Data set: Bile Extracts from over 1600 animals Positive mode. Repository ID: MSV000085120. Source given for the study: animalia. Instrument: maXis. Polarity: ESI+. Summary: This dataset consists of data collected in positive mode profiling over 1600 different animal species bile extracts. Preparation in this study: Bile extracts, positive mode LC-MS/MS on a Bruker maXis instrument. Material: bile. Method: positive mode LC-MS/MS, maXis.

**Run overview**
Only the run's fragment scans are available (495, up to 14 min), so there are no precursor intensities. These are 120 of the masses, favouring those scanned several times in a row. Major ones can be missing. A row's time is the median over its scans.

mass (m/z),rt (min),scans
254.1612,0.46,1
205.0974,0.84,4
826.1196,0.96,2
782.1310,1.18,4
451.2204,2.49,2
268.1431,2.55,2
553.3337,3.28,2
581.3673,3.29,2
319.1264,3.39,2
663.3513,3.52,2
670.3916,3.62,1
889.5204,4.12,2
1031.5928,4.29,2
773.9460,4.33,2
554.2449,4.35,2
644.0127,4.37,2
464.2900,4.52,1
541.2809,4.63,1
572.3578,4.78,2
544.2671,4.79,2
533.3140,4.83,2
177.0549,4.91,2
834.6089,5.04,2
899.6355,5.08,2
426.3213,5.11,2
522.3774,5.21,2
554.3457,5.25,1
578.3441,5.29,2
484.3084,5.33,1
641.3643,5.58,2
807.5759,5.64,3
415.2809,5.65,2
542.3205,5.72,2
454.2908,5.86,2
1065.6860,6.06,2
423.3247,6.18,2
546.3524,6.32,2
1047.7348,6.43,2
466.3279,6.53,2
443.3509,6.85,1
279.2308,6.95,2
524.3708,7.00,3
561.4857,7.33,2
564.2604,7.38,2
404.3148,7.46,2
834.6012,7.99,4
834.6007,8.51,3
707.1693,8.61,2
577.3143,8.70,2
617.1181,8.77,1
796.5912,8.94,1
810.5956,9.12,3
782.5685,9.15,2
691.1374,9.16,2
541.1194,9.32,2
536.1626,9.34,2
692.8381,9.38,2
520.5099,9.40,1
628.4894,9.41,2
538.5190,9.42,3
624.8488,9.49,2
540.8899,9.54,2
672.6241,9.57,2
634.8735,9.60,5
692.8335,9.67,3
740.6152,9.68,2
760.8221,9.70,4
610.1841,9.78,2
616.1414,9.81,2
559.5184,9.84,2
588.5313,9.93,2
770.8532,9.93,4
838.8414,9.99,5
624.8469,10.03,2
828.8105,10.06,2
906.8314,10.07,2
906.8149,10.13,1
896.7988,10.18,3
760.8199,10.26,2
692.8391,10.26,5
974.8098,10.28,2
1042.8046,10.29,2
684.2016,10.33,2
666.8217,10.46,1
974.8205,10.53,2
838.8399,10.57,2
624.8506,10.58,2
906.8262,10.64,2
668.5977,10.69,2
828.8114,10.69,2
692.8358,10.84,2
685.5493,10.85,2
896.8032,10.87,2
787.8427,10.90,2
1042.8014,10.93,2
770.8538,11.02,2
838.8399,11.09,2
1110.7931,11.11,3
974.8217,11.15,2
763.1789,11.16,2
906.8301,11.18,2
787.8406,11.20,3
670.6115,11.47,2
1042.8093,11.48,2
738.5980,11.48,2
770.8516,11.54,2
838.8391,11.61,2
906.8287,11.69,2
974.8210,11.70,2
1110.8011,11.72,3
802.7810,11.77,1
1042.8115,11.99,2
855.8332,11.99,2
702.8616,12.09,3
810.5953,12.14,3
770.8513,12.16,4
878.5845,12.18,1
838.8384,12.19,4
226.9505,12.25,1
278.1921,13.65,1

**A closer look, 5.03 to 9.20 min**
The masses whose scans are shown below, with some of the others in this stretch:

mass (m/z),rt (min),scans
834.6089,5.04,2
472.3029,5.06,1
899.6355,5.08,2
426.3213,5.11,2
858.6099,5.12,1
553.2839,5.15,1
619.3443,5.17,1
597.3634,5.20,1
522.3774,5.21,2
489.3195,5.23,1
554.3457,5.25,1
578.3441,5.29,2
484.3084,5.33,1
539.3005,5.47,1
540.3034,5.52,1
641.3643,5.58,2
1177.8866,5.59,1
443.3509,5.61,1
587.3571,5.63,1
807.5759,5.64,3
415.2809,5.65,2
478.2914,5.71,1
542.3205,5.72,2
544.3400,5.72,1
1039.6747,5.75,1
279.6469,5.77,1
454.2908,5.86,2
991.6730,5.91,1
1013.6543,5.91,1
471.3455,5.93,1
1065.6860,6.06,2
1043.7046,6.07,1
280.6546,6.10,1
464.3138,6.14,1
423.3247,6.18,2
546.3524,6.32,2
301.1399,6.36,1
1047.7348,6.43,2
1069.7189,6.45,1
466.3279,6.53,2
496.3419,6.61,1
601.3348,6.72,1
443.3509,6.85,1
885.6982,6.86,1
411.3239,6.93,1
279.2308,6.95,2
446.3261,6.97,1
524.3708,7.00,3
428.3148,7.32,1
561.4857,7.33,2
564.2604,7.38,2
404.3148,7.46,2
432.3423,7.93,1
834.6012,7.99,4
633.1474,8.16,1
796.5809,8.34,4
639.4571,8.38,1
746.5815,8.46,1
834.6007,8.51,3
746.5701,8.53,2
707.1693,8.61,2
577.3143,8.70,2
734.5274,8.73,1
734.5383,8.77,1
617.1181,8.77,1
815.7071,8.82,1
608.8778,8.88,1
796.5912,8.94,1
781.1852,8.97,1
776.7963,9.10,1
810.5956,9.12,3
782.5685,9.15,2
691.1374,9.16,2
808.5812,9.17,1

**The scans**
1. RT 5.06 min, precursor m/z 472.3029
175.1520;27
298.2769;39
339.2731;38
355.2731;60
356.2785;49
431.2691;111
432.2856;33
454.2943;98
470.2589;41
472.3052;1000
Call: Composition C26H43NNaO5+; not identified further. A better scan would help confirm this.

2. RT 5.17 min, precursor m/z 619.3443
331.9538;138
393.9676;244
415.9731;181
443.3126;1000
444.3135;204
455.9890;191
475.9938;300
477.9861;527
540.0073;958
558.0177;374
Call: Best ion formula, uncertain: C32H52NaO10+. This ion alone may not settle the call. Much of the strong signal is not assigned to this ion.

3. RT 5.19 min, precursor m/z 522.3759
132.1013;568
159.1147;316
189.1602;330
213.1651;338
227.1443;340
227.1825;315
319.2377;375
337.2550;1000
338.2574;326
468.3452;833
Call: Composition C30H52NO6+; not identified further. Likely class: Steroids and steroid derivatives.
Fragment ions: 132.1013 = C6H14NO2+; 213.1651 = C16H21+; 227.1443 = C16H19O+; 468.3452 = C30H46NO3+ loss of 3 H2O

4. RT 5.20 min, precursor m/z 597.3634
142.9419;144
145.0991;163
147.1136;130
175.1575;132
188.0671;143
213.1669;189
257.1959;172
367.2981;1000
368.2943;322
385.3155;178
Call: C32H53O10+; most likely C32H54O11 as [M+H-H2O]+. No structure assigned. A better scan would help confirm this.
Fragment ions: 367.2981 = C26H39O+

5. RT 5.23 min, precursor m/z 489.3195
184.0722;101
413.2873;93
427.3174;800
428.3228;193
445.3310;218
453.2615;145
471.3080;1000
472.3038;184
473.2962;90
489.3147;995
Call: C27H46NaO6+; most likely C27H46O6 as [M+Na]+. No structure assigned. Likely class: Steroids and steroid derivatives.
Chance of each structure for C27H46O6 [M+Na]+: 0.07 CC(CCC(O)C(C)C(=O)O)C1CCC2C3C(O)CC4CC(O)CCC4(C)C3CC(O)C12C; 0.05 CC(CCCC(C)(O)C(=O)O)C1CCC2C3C(O)CC4CC(O)CCC4(C)C3CC(O)C12C; 0.88 not listed
Fragment ions: 427.3174 = C26H44NaO3+ loss of CH2O3; 445.3310 = C26H46NaO4+ loss of CO2; 471.3080 = C27H44NaO5+ loss of H2O; 489.3147 = C27H46NaO6+ (precursor)

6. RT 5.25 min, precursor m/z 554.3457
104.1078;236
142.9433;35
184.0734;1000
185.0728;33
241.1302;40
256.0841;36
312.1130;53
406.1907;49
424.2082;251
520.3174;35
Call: C26H53NO9P+; most likely C26H52NO9P as [M+H]+. No structure assigned. Likely class: Glycerophospholipids.
Chance of each structure for C26H52NO9P [M+H]+: 0.19 CC(=O)OC(COCCCCCCCCCCCCCCCC(=O)O)COP(=O)([O-])OCC[N+](C)(C)C; 0.81 not listed
Fragment ions: 104.1078 = C5H14NO+; 184.0734 = C5H15NO4P+; 424.2082 = C18H35NO8P+ loss of C8H18O

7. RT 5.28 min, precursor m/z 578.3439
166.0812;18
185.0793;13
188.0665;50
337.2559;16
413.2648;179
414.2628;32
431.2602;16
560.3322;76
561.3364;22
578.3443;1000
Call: [M+Na]+ of C33H49NO6; probably Phe-CA, CC(CCC(=O)NC(Cc1ccccc1)C(=O)O)C1CCC2C3C(O)CC4CC(O)CCC4(C)C3CC(O)C12C or a near isomer.
Chance of each structure for C33H49NO6 [M+Na]+: 0.26 Phe-CA, CC(CCC(=O)NC(Cc1ccccc1)C(=O)O)C1CCC2C3C(O)CC4CC(O)CCC4(C)C3CC(O)C12C; 0.74 not listed
Fragment ions: 188.0665 = C9H11NNaO2+; 560.3322 = C33H47NNaO5+ loss of H2O; 578.3443 = C33H49NNaO6+ (precursor)

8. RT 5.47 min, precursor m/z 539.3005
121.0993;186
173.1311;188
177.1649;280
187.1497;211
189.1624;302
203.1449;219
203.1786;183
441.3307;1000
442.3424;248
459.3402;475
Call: Best ion formula, uncertain: C27H48NaO7S+. A better scan would help confirm this.
Fragment ions: 177.1649 = C13H21+; 441.3307 = C27H46NaO3+ loss of H2O4S; 459.3402 = C27H48NaO4+ loss of SO3

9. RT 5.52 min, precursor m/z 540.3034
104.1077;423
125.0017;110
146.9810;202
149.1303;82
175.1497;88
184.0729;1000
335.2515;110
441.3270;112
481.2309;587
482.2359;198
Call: Composition C26H48NNaO7P+; not identified further. Likely class: Glycerophospholipids. A better scan would help confirm this.
Fragment ions: 104.1077 = C5H14NO+; 146.9810 = C2H5NaO4P+; 175.1497 = C13H19+; 481.2309 = C23H39NaO7P+ loss of C3H9N

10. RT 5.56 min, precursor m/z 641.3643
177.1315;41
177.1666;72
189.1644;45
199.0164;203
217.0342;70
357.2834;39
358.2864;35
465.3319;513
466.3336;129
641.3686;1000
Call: C35H54NaO9+; most likely C35H54O9 as [M+Na]+. No structure assigned.
Chance of each structure for C35H54O9 [M+Na]+: 0.20 CC1(C)CCC2C(=O)CC3(C)C(=CCC4C5(C)CCC(OC6OC(C(=O)O)C(O)C(O)C6O)C(C)(CO)C5CCC43C)C2C1; 0.14 CC1(C)CCC2(O)C(=O)CC3(C)C(=CCC4C5(C)CCC(OC6OC(C(=O)O)C(O)C(O)C6O)C(C)(C)C5CCC43C)C2C1; 0.66 not listed
Fragment ions: 189.1644 = C14H21+; 217.0342 = C8H9O7+; 465.3319 = C29H46NaO3+ loss of C6H8O6; 641.3686 = C35H54NaO9+ (precursor)

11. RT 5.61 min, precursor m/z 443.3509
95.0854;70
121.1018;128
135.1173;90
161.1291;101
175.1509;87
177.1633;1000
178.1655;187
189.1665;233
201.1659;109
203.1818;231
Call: C29H47O3+; most likely C29H46O3 as [M+H]+. No structure assigned.
Fragment ions: 95.0854 = C7H11+; 121.1018 = C9H13+; 135.1173 = C10H15+; 177.1633 = C13H21+

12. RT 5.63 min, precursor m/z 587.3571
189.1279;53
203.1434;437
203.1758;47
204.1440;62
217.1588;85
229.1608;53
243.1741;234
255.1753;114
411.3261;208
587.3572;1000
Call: Best ion formula, uncertain: C34H51O8+.
Fragment ions: 189.1279 = C13H17O+; 203.1434 = C14H19O+; 217.1588 = C15H21O+; 229.1608 = C16H21O+; 243.1741 = C17H23O+; 255.1753 = C18H23O+; 411.3261 = C28H43O2+ loss of C6H8O6; 587.3572 = C34H51O8+ (precursor)

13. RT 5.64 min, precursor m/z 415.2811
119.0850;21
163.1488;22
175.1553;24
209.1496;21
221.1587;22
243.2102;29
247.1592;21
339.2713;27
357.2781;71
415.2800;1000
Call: Composition C24H40NaO4+; not identified further. Likely class: Steroids and steroid derivatives.
Chance of each structure for C24H40O4 [M+Na]+: 0.27 Deoxycholic acid, CC(CCC(=O)O)C1CCC2C3CCC4CC(O)CCC4(C)C3CC(O)C12C; 0.04 1beta,3alpha-Dihydroxy-5beta-cholan-24-oic Acid, CC(CCC(=O)O)C1CCC2C3CCC4CC(O)CC(O)C4(C)C3CCC12C; 0.69 not listed
Fragment ions: 119.0850 = C9H11+; 163.1488 = C12H19+; 209.1496 = C11H22NaO2+; 339.2713 = C24H35O+; 415.2800 = C24H40NaO4+ (precursor)

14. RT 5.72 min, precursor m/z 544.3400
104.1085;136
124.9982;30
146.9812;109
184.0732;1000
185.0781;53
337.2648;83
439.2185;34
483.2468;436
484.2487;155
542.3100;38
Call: Likely the lipid LPC 20:4 (C28H50NO7P, [M+H]+).
Fragment ions: 104.1085 = C5H14NO+; 184.0732 = C5H15NO4P+

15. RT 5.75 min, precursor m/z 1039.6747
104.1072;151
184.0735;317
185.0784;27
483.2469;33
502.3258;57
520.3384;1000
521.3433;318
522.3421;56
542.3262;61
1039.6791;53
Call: Best ion formula, uncertain: C52H101N2O14P2+. Much of the strong signal is not assigned to this ion.

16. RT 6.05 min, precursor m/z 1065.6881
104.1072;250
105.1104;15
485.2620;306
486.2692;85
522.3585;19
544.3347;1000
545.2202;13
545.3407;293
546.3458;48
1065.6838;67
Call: Composition C52H104N2NaO14P2+; not identified further. Much of the strong signal is not assigned to this ion.

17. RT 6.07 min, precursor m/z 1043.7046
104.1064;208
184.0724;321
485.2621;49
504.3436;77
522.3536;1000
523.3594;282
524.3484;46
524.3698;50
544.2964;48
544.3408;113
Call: Composition C52H105N2O14P2+; not identified further. Much of the strong signal is not assigned to this ion.

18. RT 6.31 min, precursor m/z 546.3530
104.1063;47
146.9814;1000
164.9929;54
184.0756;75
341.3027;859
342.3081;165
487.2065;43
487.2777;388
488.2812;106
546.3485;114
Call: Likely the lipid LPC 18:0 (C26H54NO7P, [M+Na]+).
Fragment ions: 104.1063 = C5H14NO+; 146.9814 = C2H5NaO4P+; 164.9929 = C2H7NaO5P+; 184.0756 = C12H10NO+; 341.3027 = C21H41O3+; 487.2777 = C23H45NaO7P+ loss of C3H9N; 546.3485 = C26H54NNaO7P+ (precursor)

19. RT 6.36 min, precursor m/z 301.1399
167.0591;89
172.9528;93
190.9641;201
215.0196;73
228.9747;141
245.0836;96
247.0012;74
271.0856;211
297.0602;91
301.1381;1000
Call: Best ion formula, uncertain: C16H22NaO4+. A better scan would help confirm this.

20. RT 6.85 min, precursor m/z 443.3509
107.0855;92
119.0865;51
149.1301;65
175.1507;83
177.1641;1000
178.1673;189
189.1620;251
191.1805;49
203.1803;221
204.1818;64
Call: C29H47O3+; most likely C29H46O3 as [M+H]+. No structure assigned. Likely class: Prenol lipids.
Fragment ions: 107.0855 = C8H11+; 119.0865 = C9H11+; 177.1641 = C13H21+; 189.1620 = C14H21+; 191.1805 = C14H23+; 203.1803 = C15H23+

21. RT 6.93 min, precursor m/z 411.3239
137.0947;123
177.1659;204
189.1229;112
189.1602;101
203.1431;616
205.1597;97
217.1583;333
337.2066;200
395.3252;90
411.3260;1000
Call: Best ion formula, uncertain: C28H43O2+. A better scan would help confirm this.
Fragment ions: 137.0947 = C9H13O+; 203.1431 = C14H19O+; 205.1597 = C14H21O+; 217.1583 = C15H21O+ loss of C13H22O; 411.3260 = C28H43O2+ (precursor)

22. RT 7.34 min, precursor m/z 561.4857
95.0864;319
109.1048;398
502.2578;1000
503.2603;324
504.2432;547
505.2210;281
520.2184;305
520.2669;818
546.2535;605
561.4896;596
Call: Composition C36H65O4+; not identified further. A better scan would help confirm this. Much of the strong signal is not assigned to this ion.

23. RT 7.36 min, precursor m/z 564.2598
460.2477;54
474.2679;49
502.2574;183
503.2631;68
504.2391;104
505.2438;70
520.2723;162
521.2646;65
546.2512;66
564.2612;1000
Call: Mass differences fit H2O to 546.2512, CO2 to 520.2723, C2H4O2 to 504.2391.

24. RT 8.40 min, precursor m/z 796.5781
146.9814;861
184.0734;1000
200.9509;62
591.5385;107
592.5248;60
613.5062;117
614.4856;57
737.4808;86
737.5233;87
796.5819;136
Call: C45H83NO8P+; most likely C45H82NO8P as [M+H]+. No structure assigned.
Fragment ions: 184.0734 = C5H15NO4P+; 591.5385 = C38H71O4+; 614.4856 = C35H69NO5P+ loss of C10H14O3; 796.5819 = C45H83NO8P+ (precursor)

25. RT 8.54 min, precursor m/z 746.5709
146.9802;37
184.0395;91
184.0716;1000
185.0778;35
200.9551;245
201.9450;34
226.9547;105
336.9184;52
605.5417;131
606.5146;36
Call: C41H81NO8P+; most likely C41H80NO8P as [M+H]+. No structure assigned. Likely class: Glycerophospholipids.
Fragment ions: 184.0395 = C11H6NO2+; 184.0716 = C5H15NO4P+

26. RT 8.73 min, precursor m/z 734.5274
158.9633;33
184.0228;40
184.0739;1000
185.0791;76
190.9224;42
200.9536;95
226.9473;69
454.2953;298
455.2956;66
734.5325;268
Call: A weak lead: PS O-33:1, C39H76NO9P, [M+H]+. A better scan would help confirm this.
Fragment ions: 184.0228 = C7H6NO5+; 454.2953 = C21H45NO7P+; 734.5325 = C39H77NO9P+ (precursor)

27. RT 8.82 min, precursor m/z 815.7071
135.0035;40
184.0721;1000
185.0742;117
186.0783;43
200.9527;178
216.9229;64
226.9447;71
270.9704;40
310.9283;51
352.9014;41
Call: A weak lead: SM 42:1;O2, C47H95N2O6P, [M+H]+. A better scan would help confirm this.
Fragment ions: 184.0721 = C5H15NO4P+

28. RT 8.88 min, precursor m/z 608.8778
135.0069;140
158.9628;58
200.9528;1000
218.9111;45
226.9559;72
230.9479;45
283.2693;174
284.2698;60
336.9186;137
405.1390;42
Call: Reads as inorganic or metal-containing ion.

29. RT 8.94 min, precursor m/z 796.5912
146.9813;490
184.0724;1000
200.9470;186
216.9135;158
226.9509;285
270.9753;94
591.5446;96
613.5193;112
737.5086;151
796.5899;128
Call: Best ion formula, uncertain: C45H83NO8P+.
Fragment ions: 184.0724 = C5H15NO4P+; 613.5193 = C40H69O4+ loss of C5H14NO4P; 737.5086 = C42H74O8P+ loss of C3H9N; 796.5899 = C45H83NO8P+ (precursor)

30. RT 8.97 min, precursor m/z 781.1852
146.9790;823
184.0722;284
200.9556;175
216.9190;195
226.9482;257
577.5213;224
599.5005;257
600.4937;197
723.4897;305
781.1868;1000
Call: Reads as siloxane background ion. A better scan would help confirm this.

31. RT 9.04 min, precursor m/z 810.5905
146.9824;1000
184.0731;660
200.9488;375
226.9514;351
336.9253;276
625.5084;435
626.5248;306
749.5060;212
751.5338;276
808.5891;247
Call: Best ion formula, uncertain: C46H85NO8P+. A better scan would help confirm this.

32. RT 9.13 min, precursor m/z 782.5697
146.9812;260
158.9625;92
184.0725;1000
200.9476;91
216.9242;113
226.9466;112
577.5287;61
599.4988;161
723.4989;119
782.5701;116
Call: Likely the lipid PC 36:4 (C44H80NO8P, [M+H]+).
Fragment ions: 184.0725 = C5H15NO4P+; 723.4989 = C41H72O8P+ loss of C3H9N; 782.5701 = C44H81NO8P+ (precursor)

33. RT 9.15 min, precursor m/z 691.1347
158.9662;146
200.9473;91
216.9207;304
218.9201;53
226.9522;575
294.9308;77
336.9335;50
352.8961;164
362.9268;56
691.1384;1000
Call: Reads as inorganic or metal-containing ion. A better scan would help confirm this.

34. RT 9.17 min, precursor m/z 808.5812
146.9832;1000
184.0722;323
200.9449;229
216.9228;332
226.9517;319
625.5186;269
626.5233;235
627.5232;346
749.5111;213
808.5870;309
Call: C44H84NNaO8P+; most likely C44H84NO8P as [M+Na]+. No structure assigned. Likely class: Glycerophospholipids.
Fragment ions: 749.5111 = C41H75NaO8P+ loss of C3H9N; 808.5870 = C44H84NNaO8P+ (precursor)

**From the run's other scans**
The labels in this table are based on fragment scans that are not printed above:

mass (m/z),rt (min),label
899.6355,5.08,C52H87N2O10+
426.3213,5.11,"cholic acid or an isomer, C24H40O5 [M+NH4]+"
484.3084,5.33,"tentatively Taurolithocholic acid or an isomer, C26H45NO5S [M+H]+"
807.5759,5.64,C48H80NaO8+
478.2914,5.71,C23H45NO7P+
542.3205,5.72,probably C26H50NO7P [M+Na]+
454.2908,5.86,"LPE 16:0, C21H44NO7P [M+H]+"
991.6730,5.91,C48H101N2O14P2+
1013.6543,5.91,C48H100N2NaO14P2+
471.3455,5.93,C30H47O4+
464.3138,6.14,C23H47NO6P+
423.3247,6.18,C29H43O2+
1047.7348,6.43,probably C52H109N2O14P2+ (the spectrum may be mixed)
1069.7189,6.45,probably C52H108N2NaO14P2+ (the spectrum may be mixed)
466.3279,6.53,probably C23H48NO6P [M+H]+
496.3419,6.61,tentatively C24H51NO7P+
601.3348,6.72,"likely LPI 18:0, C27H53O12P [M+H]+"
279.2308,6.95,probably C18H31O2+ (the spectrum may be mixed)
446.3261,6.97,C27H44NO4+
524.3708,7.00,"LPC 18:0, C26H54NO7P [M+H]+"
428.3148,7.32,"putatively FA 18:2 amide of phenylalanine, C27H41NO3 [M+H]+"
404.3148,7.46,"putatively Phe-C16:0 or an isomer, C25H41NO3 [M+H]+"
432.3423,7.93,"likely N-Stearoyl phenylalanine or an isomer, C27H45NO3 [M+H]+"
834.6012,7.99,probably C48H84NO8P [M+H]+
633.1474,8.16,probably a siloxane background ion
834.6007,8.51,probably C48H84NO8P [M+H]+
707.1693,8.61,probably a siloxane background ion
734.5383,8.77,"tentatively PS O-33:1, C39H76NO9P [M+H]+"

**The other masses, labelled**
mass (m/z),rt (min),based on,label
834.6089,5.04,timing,probably [2M+NH4]+ of the molecule that gives 426.3213 (cholic acid or an isomer)
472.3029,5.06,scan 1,probably C26H43NNaO5+
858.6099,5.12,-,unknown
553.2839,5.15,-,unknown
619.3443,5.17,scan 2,tentatively C32H52NaO10+ (the spectrum may be mixed)
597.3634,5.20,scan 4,probably C32H54O11 [M+H-H2O]+
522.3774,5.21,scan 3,C30H52NO6+
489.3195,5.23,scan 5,probably C27H46O6 [M+Na]+
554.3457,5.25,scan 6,probably C26H52NO9P [M+H]+
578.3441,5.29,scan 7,"likely Phe-CA or an isomer, C33H49NO6 [M+Na]+"
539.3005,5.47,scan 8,tentatively C27H48NaO7S+
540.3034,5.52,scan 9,probably C26H48NNaO7P+
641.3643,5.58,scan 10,probably C35H54O9 [M+Na]+
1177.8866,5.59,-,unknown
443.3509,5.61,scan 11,probably C29H46O3 [M+H]+
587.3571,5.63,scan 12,tentatively C34H51O8+
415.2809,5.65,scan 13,C24H40NaO4+
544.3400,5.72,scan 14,"likely LPC 20:4, C28H50NO7P [M+H]+"
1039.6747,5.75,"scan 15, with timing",probably [2M+H]+ of the molecule that gives 542.3205 (C26H50NO7P)
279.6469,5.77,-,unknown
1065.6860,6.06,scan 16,probably C52H104N2NaO14P2+ (the spectrum may be mixed)
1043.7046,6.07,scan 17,probably C52H105N2O14P2+ (the spectrum may be mixed)
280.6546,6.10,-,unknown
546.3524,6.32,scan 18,"likely LPC 18:0, C26H54NO7P [M+Na]+"
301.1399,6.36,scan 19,tentatively C16H22NaO4+
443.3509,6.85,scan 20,probably C29H46O3 [M+H]+
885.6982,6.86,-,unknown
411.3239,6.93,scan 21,tentatively C28H43O2+
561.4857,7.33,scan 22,probably C36H65O4+ (the spectrum may be mixed)
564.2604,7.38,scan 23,unknown
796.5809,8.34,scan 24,probably C45H82NO8P [M+H]+
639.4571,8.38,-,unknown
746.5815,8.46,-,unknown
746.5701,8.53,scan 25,probably C41H80NO8P [M+H]+
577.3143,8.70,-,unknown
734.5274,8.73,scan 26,"tentatively PS O-33:1, C39H76NO9P [M+H]+"
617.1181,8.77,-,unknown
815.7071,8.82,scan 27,"tentatively SM 42:1;O2, C47H95N2O6P [M+H]+"
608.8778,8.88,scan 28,probably an inorganic or metal-containing ion
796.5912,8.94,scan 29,tentatively C45H83NO8P+
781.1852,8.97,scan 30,probably a siloxane background ion
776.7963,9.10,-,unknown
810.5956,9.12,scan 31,tentatively C46H85NO8P+
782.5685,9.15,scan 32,"likely PC 36:4, C44H80NO8P [M+H]+"
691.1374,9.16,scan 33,probably an inorganic or metal-containing ion
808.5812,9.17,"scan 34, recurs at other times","probably C44H84NO8P [M+Na]+ (perhaps background, or a peak's tail)"

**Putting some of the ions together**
- At 5.11 min, 2 masses probably come from one molecule, cholic acid or an isomer (C24H40O5): 426.3213 [M+NH4]+ and 834.6089 [2M+NH4]+.
- At 5.72 min, 2 masses probably come from one molecule, C26H50NO7P: 542.3205 [M+Na]+ and 1039.6747 [2M+H]+.